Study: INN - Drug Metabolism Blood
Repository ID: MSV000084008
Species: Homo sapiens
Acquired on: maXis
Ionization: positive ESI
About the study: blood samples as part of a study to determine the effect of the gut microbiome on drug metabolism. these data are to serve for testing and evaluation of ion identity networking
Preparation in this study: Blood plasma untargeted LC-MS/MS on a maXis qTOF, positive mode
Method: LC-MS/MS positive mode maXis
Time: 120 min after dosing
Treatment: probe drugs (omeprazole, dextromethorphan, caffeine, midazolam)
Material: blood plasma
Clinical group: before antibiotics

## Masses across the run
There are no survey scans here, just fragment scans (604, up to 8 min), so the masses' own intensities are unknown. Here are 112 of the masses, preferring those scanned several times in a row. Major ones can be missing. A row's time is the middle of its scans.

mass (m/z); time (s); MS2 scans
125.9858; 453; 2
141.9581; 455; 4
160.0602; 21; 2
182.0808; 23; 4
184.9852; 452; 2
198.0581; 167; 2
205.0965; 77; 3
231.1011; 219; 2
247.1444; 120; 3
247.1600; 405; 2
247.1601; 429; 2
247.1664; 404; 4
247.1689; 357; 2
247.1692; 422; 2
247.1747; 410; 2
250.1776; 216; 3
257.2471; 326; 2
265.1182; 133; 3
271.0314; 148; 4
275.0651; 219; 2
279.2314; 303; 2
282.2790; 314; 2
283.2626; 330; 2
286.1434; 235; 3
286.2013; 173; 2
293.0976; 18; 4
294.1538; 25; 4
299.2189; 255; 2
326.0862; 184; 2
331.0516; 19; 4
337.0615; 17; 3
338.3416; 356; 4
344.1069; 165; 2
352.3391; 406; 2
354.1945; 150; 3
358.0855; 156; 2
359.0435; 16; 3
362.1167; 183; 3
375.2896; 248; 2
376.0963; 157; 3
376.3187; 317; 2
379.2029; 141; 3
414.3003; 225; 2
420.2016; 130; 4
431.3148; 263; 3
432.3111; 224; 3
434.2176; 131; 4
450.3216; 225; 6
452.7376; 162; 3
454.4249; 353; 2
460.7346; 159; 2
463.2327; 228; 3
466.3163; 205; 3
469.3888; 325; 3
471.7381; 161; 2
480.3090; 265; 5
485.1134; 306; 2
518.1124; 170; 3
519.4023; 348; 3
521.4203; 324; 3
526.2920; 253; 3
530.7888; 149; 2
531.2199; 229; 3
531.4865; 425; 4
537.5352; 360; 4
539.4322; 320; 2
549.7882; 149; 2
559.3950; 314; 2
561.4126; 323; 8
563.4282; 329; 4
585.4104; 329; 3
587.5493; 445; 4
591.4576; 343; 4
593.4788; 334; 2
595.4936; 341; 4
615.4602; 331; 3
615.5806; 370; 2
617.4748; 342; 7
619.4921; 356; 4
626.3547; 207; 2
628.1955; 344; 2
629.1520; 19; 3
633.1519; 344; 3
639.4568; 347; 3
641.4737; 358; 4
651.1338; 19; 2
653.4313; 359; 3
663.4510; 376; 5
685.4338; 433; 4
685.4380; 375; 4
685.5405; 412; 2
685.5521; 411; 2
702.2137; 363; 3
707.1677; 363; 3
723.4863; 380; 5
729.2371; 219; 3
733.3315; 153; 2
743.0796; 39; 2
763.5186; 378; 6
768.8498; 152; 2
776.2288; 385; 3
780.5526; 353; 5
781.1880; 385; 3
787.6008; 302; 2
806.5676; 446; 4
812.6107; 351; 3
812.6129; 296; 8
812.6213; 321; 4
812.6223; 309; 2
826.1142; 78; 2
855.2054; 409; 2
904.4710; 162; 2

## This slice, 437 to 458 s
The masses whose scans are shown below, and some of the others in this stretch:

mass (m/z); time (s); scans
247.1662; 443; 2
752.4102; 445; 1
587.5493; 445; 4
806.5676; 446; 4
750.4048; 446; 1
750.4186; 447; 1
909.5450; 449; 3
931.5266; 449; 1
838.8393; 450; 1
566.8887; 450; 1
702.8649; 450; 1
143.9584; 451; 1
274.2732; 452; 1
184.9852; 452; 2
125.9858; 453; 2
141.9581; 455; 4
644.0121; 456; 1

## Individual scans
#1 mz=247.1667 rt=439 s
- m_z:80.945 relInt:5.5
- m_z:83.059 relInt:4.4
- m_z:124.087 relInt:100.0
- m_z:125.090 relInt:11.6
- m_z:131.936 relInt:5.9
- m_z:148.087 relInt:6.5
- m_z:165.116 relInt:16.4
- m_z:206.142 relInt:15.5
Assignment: Best ion formula, uncertain: C12H19N6+. This scan alone may not settle the call. Estimated probability 0.90.
Annotated peaks: 148.087 C8H10N3+; 124.087 C6H10N3+; 83.059 C4H7N2+

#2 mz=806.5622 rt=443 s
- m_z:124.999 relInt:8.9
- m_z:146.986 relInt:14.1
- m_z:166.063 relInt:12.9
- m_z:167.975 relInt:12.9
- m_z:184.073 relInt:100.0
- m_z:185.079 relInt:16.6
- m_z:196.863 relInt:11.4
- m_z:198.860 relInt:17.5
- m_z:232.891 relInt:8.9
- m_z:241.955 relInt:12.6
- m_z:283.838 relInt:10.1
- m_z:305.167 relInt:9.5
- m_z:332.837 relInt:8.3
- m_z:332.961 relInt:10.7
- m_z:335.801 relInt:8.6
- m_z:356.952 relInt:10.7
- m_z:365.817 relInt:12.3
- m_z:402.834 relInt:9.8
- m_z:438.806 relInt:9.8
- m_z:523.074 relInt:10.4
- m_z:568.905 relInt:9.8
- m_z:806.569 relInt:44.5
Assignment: Best ion formula, uncertain: C46H81NO8P+. Estimated probability 0.58.
Annotated peaks: 806.569 precursor; 184.073 C5H15NO4P+; 166.063 C5H13NO3P+; 124.999 C2H6O4P+

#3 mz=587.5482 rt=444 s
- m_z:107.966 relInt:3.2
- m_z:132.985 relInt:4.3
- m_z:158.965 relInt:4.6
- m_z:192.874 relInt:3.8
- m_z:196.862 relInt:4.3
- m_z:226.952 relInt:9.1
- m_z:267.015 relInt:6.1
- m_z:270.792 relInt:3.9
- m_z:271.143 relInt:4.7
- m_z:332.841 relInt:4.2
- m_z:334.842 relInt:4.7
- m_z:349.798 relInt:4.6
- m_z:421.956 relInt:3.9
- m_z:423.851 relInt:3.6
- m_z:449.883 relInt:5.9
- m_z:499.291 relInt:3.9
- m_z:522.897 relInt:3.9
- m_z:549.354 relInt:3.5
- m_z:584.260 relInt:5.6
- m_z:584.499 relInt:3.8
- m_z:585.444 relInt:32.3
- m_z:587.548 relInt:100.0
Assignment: Ion formula C36H72N2NaO2+; adduct and structure open. This ion alone may not settle the call.

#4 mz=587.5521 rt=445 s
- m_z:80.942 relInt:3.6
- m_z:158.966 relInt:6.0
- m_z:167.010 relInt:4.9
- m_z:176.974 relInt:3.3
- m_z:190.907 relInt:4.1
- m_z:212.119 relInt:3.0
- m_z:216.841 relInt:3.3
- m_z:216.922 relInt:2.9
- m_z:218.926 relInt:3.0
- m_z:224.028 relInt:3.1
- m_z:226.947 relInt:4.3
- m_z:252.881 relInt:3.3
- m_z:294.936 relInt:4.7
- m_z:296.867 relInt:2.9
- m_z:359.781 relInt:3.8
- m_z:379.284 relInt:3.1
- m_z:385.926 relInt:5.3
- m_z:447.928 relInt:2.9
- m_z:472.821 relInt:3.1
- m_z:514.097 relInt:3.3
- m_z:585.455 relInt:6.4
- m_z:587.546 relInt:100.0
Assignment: Ion formula C36H72N2NaO2+; adduct and structure open. This ion alone may not settle the call.

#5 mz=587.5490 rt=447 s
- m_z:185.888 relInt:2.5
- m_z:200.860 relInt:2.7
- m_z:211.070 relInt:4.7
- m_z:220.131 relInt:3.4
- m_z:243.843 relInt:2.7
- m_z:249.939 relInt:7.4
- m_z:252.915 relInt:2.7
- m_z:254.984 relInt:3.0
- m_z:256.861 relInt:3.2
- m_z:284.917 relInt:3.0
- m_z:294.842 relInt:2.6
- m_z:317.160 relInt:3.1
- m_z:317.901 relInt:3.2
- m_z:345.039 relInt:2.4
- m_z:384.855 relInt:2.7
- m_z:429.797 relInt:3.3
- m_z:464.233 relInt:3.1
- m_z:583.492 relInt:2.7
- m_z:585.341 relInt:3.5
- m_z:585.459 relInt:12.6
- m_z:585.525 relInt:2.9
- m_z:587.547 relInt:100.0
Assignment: Best ion formula, uncertain: C36H72N2NaO2+. This ion alone may not settle the call.

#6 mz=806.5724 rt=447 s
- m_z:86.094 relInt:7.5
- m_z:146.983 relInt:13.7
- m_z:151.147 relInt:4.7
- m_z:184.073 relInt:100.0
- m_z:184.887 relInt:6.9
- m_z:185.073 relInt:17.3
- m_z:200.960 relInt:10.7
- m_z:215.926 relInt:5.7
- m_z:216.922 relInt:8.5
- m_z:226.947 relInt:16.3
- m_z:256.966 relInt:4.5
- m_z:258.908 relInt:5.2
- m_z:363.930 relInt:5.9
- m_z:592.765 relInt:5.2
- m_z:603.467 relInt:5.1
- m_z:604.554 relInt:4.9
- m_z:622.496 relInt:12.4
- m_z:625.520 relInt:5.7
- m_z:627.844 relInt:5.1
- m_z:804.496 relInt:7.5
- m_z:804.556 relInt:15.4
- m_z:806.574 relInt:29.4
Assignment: C46H81NO8P+; most likely C46H80NO8P as [M+H]+. No structure assigned. Estimated probability 0.79. Class: Glycerophospholipids.
Annotated peaks: 806.574 precursor; 184.073 C5H15NO4P+; 151.147 C11H19+; 146.983 C4H4O4P+

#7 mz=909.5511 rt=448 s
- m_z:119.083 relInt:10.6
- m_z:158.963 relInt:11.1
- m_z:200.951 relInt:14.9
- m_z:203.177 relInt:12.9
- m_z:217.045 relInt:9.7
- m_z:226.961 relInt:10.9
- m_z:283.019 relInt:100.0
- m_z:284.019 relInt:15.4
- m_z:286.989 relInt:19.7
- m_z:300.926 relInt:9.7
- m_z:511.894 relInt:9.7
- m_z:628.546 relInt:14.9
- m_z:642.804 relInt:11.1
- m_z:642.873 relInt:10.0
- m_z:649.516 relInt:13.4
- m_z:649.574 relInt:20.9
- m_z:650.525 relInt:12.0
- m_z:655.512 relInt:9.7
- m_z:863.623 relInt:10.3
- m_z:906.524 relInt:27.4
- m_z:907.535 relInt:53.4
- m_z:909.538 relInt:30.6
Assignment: C47H83NaO13P+; most likely C47H83O13P as [M+Na]+. No structure assigned. Estimated probability 0.74.
Annotated peaks: 226.961 C4H4O9P+

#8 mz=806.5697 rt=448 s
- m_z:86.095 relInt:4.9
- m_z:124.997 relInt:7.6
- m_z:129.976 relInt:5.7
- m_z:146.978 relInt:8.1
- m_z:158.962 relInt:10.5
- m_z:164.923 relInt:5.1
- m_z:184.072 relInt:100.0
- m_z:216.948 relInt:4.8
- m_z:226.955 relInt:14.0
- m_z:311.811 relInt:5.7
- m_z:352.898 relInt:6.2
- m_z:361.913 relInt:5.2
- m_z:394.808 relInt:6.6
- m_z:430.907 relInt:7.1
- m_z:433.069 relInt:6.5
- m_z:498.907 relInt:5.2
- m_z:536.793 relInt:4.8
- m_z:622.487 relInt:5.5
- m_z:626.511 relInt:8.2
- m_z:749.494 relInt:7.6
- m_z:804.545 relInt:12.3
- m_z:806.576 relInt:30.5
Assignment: C46H81NO8P+; most likely C46H80NO8P as [M+H]+. No structure assigned. Estimated probability 0.86. Class: Glycerophospholipids.
Annotated peaks: 806.576 precursor; 184.072 C5H15NO4P+; 129.976 C3NO5+; 86.095 C5H12N+

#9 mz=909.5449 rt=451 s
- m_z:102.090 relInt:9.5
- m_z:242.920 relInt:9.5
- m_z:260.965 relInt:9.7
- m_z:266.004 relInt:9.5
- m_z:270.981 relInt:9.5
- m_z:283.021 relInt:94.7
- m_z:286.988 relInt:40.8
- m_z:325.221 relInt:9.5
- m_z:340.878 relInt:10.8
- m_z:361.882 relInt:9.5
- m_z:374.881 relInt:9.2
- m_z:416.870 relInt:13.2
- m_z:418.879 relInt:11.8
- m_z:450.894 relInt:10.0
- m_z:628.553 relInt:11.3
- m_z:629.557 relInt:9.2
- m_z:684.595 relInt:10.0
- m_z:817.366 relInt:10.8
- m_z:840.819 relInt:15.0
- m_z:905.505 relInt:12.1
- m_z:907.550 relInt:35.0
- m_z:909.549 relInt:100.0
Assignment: Probably PI 38:4, C47H83O13P, as [M+Na]+. Estimated probability 0.74.
Annotated peaks: 909.549 precursor; 325.221 C15H33O7+

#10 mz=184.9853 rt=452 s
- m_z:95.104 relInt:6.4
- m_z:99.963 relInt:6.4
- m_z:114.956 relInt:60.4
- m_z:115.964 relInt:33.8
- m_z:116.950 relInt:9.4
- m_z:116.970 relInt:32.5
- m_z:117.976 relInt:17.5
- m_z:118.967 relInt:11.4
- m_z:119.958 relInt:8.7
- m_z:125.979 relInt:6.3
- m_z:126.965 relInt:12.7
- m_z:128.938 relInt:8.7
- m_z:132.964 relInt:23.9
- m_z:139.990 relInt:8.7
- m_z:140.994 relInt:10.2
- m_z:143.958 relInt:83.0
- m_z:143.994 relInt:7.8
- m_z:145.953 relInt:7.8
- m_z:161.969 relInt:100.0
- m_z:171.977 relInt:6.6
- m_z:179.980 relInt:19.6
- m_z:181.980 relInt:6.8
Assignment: Reads as inorganic or metal-containing ion. Estimated probability 0.80.

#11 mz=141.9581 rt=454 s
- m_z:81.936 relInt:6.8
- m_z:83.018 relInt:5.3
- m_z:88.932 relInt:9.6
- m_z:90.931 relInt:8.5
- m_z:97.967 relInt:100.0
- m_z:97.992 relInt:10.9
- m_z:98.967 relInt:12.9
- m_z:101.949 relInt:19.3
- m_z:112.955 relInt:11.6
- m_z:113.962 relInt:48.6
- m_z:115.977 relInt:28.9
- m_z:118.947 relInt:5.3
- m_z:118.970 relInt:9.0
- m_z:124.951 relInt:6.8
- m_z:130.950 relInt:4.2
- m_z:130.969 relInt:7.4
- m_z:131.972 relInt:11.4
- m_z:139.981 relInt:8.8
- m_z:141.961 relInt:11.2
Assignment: Reads as inorganic or metal-containing ion. Estimated probability 0.80.

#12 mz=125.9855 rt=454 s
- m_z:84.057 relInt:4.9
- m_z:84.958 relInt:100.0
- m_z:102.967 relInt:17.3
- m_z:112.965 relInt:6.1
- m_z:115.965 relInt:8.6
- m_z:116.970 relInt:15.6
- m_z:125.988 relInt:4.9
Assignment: Reads as inorganic or metal-containing ion. Estimated probability 0.80.

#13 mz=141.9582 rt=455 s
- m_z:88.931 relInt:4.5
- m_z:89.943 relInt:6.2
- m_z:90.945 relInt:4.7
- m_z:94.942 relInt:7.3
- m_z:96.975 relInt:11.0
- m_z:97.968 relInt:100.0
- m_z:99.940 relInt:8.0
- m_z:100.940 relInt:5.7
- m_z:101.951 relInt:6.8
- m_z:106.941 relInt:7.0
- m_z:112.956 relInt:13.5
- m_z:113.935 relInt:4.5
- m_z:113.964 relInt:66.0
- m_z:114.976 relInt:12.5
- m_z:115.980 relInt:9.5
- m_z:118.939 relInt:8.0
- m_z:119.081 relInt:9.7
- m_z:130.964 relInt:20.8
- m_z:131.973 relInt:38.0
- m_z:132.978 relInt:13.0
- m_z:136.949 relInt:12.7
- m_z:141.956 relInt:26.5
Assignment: Reads as inorganic or metal-containing ion. Estimated probability 0.80.

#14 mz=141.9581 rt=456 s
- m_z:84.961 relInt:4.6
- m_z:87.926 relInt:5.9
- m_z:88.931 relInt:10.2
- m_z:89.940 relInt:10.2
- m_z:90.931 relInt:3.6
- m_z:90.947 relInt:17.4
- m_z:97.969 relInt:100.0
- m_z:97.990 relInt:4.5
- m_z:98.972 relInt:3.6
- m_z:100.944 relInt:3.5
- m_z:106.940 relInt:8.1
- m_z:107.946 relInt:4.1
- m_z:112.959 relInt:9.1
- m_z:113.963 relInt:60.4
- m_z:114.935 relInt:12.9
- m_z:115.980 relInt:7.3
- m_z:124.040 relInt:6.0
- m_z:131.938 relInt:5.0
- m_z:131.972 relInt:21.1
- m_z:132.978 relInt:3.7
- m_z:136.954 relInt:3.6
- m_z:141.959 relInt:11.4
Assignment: Reads as inorganic or metal-containing ion. Estimated probability 0.80.

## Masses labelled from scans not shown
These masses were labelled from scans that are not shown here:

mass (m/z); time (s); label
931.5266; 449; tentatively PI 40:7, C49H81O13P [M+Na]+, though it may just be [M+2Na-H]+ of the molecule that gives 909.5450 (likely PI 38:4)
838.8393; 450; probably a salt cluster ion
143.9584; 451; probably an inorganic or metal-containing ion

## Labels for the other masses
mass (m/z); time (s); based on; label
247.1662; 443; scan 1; tentatively C12H19N6+
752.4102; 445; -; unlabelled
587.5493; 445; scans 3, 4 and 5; probably C36H72N2NaO2+
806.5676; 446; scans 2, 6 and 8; probably C46H80NO8P [M+H]+
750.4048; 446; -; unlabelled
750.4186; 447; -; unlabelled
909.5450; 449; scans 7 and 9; likely PI 38:4, C47H83O13P [M+Na]+
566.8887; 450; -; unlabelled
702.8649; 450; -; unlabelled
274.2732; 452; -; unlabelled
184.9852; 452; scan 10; probably an inorganic or metal-containing ion
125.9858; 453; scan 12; probably an inorganic or metal-containing ion
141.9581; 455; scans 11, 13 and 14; probably an inorganic or metal-containing ion
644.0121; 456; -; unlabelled